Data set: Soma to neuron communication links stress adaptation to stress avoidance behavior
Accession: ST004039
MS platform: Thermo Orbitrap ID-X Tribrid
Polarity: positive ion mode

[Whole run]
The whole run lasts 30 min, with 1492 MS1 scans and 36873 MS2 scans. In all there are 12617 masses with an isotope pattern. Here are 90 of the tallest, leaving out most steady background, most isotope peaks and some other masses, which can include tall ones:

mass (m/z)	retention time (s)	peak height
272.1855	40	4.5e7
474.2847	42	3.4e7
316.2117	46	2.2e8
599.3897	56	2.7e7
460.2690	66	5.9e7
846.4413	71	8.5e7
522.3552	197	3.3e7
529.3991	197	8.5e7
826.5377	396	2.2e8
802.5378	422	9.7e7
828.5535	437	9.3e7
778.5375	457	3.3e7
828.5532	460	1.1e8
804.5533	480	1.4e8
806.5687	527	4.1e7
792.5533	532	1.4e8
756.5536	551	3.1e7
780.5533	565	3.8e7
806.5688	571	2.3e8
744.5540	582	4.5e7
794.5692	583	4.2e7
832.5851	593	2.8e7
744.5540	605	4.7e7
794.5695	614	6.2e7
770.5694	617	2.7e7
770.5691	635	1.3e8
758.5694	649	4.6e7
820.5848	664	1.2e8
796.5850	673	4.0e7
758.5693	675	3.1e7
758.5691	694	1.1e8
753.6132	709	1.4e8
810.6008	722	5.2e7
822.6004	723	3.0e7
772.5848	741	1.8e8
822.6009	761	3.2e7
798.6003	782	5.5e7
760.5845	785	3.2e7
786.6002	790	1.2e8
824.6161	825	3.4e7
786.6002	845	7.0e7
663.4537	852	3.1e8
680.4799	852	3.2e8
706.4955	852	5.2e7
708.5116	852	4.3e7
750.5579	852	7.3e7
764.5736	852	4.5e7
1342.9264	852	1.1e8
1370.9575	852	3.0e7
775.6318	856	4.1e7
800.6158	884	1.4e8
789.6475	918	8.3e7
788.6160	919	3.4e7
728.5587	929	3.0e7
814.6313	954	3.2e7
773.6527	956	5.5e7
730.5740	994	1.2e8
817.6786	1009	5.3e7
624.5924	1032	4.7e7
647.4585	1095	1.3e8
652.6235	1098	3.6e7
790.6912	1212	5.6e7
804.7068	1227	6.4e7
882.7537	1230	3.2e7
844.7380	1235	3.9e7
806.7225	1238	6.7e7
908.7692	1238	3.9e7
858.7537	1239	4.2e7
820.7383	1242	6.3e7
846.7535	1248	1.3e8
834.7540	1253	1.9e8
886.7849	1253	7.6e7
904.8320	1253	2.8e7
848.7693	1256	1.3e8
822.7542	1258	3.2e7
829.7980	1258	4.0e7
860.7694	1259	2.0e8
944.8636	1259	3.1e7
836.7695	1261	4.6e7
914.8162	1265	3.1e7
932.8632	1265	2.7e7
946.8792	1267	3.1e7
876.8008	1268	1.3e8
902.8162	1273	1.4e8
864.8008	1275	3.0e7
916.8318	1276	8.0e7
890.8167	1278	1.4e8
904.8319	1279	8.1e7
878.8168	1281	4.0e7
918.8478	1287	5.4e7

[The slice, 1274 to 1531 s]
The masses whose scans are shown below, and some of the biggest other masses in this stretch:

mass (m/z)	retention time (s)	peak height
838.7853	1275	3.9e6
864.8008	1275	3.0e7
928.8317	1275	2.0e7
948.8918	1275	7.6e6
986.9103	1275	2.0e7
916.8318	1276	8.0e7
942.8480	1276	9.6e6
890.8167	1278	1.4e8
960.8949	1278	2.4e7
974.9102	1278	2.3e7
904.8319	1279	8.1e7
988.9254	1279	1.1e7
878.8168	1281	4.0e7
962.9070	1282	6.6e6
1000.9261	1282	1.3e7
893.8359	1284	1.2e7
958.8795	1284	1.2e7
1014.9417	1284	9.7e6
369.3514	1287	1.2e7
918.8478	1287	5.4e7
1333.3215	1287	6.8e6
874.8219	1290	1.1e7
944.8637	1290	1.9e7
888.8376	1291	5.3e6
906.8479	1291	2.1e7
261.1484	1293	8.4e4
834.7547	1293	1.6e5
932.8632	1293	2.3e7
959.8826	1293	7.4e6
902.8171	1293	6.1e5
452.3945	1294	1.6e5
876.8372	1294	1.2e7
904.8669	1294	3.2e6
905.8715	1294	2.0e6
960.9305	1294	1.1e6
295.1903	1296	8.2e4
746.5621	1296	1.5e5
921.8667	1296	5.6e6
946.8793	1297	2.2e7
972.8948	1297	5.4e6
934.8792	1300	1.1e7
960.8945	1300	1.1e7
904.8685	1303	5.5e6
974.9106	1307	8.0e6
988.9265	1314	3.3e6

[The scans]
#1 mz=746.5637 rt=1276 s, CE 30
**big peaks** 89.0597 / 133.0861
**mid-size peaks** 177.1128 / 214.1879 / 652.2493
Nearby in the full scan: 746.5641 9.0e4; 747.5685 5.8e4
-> Best ion formula, uncertain: C37H80NO13+. A better scan would help confirm this. Estimated probability 0.70.
Annotated peaks:
  177.1128 C8H17O4+
  133.0861 C6H13O3+
  89.0597 C4H9O2+
Structure candidates for C37H76O13 [M+NH4]+, most likely first:
  CCCCCCCCCCCCCOCCOCCOCCOCCOCCOCCOCCOCCOCCOCCOCCOCCO, p=0.10
  not listed, p=0.90

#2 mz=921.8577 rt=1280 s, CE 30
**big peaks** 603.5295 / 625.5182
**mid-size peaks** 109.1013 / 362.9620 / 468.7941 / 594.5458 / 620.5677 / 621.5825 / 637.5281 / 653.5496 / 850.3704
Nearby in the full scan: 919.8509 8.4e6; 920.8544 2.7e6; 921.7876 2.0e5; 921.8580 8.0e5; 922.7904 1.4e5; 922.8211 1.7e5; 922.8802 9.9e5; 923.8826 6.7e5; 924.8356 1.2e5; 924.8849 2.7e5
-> Ion formula C57H113N2O6+; adduct and structure open. Another ion of the same compound would help confirm this.

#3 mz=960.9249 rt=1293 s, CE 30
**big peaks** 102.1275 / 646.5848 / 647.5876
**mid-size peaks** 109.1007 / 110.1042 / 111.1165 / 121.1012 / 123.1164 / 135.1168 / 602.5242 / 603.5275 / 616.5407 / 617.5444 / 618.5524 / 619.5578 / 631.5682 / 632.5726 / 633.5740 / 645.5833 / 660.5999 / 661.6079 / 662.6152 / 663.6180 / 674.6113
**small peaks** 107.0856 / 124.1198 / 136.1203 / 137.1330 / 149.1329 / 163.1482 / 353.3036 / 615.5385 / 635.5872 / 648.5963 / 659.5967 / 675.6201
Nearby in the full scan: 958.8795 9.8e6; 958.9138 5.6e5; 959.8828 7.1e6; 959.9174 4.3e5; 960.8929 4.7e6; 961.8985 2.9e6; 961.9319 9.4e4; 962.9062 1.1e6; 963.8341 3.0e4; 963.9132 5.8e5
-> Small ions: 163.1482 C12H19+, 135.1168 C10H15+, 123.1164 C9H15+, 121.1012 C9H13+, 111.1165 C8H15+, 109.1007 C8H13+, 107.0856 C8H11+, 102.1275 C6H16N+. The spectrum may be mixed.

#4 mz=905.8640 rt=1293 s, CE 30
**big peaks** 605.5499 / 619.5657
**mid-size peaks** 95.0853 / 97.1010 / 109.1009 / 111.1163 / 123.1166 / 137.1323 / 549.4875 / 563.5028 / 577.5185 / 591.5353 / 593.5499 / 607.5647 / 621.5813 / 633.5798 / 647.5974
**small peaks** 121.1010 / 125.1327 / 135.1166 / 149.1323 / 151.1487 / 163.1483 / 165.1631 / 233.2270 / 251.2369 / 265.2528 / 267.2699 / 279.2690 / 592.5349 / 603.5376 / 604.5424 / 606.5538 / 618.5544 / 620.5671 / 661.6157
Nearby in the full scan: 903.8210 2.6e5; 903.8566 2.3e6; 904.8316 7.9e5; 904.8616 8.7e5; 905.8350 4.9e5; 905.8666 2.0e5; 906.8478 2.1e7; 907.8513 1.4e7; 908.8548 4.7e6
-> Best ion formula, uncertain: C57H113N2O5+. Another ion of the same compound would help confirm this. Estimated probability 0.89. The spectrum may be mixed.
Annotated peaks:
  647.5974 C42H79O4+
  633.5798 C41H77O4+
  621.5813 C40H77O4+
  619.5657 C40H75O4+
  607.5647 C39H75O4+
  605.5499 C39H73O4+
  593.5499 C38H73O4+
  591.5353 C38H71O4+
  577.5185 C37H69O4+
  563.5028 C36H67O4+
  549.4875 C35H65O4+
  265.2528 C18H33O+
  151.1487 C11H19+
  149.1323 C11H17+
  137.1323 C10H17+
  135.1166 C10H15+
  123.1166 C9H15+
  121.1010 C9H13+
  111.1163 C8H15+
  109.1009 C8H13+
  97.1010 C7H13+
  95.0853 C7H11+

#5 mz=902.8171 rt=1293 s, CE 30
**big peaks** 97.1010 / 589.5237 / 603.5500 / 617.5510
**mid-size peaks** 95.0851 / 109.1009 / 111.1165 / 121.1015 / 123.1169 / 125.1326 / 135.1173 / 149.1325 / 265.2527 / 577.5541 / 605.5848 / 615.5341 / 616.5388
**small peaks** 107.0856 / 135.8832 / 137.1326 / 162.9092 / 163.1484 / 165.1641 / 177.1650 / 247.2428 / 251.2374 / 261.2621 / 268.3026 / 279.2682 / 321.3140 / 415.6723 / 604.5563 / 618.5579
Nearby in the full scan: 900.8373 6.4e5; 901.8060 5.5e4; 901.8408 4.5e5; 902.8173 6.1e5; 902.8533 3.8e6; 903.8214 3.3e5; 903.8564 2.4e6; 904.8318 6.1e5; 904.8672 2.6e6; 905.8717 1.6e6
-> Ion formula C57H108NO6+; adduct and structure open. Estimated probability 1.00. Likely class: Glycerolipids. The spectrum may be mixed.
Annotated peaks:
  617.5510 C40H73O4+
  615.5341 C40H71O4+
  605.5848 C40H77O3+
  577.5541 C38H73O3+
  321.3140 C22H41O+
  279.2682 C19H35O+
  265.2527 C18H33O+
  251.2374 C17H31O+
  165.1641 C12H21+
  163.1484 C12H19+
  149.1325 C11H17+
  137.1326 C10H17+
  135.1173 C10H15+
  125.1326 C9H17+
  123.1169 C9H15+
  121.1015 C9H13+
  111.1165 C8H15+
  109.1009 C8H13+
  107.0856 C8H11+
  97.1010 C7H13+
  95.0851 C7H11+

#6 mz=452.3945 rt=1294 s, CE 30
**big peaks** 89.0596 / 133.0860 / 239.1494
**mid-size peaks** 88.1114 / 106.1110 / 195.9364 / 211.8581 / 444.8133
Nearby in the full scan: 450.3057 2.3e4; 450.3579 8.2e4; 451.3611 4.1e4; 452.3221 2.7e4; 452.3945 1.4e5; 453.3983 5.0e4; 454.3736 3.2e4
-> Best ion formula, uncertain: C24H54NO6+. Estimated probability 0.80. Likely class: Organooxygen compounds.
Annotated peaks:
  239.1494 C10H23O6+

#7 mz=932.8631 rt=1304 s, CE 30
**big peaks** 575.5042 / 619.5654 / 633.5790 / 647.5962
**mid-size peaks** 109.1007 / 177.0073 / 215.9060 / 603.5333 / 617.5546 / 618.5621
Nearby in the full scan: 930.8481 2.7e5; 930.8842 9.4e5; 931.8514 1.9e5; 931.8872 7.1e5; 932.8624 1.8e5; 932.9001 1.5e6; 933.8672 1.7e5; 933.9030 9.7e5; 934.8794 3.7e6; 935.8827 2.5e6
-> Best ion formula, uncertain: C59H114NO6+.
Annotated peaks:
  647.5962 C42H79O4+
  633.5790 C41H77O4+
  619.5654 C40H75O4+
  603.5333 C39H71O4+
  109.1007 C8H13+

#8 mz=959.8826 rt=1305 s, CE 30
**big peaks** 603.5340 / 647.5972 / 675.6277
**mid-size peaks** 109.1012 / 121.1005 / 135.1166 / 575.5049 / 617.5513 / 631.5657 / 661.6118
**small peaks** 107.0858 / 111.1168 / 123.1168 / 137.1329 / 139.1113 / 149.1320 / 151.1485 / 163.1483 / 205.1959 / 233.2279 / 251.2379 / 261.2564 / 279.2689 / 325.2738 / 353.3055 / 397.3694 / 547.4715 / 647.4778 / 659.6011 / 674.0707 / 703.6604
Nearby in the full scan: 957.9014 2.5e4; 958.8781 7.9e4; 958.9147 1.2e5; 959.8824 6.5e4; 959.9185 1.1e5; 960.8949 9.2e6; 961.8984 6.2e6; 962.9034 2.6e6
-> Best ion formula, uncertain: C61H116NO6+. The spectrum may be mixed.

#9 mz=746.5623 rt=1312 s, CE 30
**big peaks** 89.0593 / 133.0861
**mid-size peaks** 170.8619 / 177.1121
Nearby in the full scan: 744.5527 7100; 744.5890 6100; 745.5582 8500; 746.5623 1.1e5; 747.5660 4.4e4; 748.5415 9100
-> Ion C37H80NO13+, likely [M+NH4]+ of C37H76O13; structure open. Estimated probability 0.87. Likely class: Organooxygen compounds.
Annotated peaks:
  177.1121 C8H17O4+
  133.0861 C6H13O3+
  89.0593 C4H9O2+
Structure candidates for C37H76O13 [M+NH4]+, most likely first:
  CCCCCCCCCCCCCOCCOCCOCCOCCOCCOCCOCCOCCOCCOCCOCCOCCO, p=0.46
  CC(C)CCCCCCCCCCOCCOCCOCCOCCOCCOCCOCCOCCOCCOCCOCCOCCO, p=0.04
  not listed, p=0.50

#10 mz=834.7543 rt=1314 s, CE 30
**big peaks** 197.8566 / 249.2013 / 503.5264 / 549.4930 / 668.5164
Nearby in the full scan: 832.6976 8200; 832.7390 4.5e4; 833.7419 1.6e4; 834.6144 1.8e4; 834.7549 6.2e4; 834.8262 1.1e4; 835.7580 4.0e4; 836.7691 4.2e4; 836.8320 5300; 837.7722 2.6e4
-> Best ion formula, uncertain: C52H100NO6+. Some main peaks are unassigned, so the spectrum may be mixed.

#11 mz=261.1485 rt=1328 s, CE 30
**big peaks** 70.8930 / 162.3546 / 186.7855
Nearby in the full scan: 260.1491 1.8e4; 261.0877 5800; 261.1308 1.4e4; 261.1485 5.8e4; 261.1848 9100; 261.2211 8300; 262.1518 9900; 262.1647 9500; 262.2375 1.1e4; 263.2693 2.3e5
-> Ion formula C16H21O3+; adduct and structure open. Another ion of the same compound would help confirm this. Some main peaks are unassigned, so the spectrum may be mixed.

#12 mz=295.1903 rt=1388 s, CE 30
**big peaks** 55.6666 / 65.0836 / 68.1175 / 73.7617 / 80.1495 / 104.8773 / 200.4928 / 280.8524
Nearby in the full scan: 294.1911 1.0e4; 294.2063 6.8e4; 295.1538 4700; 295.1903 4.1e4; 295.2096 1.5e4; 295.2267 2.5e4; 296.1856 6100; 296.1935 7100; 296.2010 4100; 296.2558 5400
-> Best ion formula, uncertain: C17H27O4+. Some main peaks are unassigned, so the spectrum may be mixed. The spectrum may be mixed.

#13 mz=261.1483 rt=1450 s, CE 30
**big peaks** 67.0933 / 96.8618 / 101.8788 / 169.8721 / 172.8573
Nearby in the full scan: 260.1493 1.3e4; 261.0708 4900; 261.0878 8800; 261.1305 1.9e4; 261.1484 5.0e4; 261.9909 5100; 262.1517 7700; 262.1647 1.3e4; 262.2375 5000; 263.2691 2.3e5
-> Ion formula C16H21O3+; adduct and structure open. Another ion of the same compound would help confirm this. Some main peaks are unassigned, so the spectrum may be mixed.

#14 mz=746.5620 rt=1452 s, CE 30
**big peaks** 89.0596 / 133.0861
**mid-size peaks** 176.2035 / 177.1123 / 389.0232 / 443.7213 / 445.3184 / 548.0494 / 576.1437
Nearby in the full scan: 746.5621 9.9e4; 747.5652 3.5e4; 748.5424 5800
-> Ion C37H80NO13+, likely [M+NH4]+ of C37H76O13; structure open. Estimated probability 0.74.
Annotated peaks:
  177.1123 C8H17O4+
  133.0861 C6H13O3+
  89.0596 C4H9O2+
Structure candidates for C37H76O13 [M+NH4]+, most likely first:
  CCCCCCCCCCCCCOCCOCCOCCOCCOCCOCCOCCOCCOCCOCCOCCOCCO, p=0.20
  not listed, p=0.80

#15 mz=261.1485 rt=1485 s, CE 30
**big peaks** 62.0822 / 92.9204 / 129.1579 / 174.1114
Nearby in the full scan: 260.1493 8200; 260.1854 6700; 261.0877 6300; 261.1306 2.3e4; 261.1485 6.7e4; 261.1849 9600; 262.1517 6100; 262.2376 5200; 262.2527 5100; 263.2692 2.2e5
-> Ion formula C16H21O3+; adduct and structure open. Another ion of the same compound would help confirm this. Some main peaks are unassigned, so the spectrum may be mixed.

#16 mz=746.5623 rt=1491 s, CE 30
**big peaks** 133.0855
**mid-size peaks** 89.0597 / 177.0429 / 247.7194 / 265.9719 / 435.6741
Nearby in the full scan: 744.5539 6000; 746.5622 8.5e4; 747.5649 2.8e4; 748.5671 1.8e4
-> Ion C37H80NO13+, likely [M+NH4]+ of C37H76O13; structure open. Estimated probability 0.74.
Annotated peaks:
  133.0855 C6H13O3+
  89.0597 C4H9O2+
Structure candidates for C37H76O13 [M+NH4]+, most likely first:
  CCCCCCCCCCCCCOCCOCCOCCOCCOCCOCCOCCOCCOCCOCCOCCOCCO, p=0.14
  not listed, p=0.86

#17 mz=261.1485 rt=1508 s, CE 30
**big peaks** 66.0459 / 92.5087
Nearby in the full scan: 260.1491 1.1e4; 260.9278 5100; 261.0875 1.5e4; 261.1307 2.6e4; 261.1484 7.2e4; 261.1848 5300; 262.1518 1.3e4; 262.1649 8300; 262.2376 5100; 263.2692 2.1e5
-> Ion formula C16H21O3+; adduct and structure open. Another ion of the same compound would help confirm this. Estimated probability 0.98.

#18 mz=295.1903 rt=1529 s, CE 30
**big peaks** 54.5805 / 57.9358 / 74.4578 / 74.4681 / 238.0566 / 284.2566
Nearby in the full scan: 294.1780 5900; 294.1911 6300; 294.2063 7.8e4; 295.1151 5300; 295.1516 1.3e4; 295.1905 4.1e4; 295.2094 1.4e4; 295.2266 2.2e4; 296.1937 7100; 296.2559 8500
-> Best ion formula, uncertain: C17H27O4+. Some main peaks are unassigned, so the spectrum may be mixed. The spectrum may be mixed.

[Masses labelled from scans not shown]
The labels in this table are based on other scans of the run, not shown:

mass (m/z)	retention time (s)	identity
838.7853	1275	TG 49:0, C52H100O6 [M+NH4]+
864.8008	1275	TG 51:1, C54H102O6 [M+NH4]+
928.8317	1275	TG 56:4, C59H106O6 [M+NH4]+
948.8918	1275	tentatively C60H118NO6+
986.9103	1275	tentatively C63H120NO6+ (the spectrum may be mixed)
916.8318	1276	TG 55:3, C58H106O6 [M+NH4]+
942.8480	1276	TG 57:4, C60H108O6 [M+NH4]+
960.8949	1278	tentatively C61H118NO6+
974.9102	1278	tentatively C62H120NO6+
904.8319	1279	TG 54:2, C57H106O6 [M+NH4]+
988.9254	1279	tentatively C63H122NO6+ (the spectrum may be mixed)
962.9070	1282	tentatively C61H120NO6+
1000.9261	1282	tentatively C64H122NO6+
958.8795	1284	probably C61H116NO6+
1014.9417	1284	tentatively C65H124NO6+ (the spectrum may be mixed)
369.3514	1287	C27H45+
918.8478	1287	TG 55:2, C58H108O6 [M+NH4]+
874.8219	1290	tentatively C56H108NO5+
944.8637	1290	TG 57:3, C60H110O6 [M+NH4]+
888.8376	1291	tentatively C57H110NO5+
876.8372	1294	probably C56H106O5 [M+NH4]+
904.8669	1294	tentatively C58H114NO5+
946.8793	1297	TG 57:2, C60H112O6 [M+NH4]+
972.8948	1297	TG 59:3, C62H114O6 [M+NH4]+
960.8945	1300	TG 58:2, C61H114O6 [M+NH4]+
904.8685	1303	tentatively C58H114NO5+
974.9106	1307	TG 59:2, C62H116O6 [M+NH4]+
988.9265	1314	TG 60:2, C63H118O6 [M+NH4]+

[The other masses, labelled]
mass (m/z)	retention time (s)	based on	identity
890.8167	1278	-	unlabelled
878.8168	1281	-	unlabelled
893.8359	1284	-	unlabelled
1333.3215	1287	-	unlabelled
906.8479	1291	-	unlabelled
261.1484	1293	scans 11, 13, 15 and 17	probably C16H21O3+ (the spectrum may be mixed)
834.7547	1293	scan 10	tentatively C52H100NO6+ (the spectrum may be mixed)
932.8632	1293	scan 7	tentatively C59H114NO6+
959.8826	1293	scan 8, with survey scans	probably an isotope peak of 958.8794
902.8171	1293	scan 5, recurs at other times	C57H108NO6+ (the spectrum may be mixed) (perhaps background, or a peak's tail)
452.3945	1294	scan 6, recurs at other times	tentatively C24H54NO6+ (perhaps background, or a peak's tail)
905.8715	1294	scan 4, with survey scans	probably an isotope peak of 904.8669, and not the ion that its scan alone suggests
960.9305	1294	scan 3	unlabelled
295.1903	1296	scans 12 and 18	tentatively C17H27O4+ (the spectrum may be mixed)
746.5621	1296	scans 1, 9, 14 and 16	probably C37H76O13 [M+NH4]+
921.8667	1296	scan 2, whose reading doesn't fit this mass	unlabelled
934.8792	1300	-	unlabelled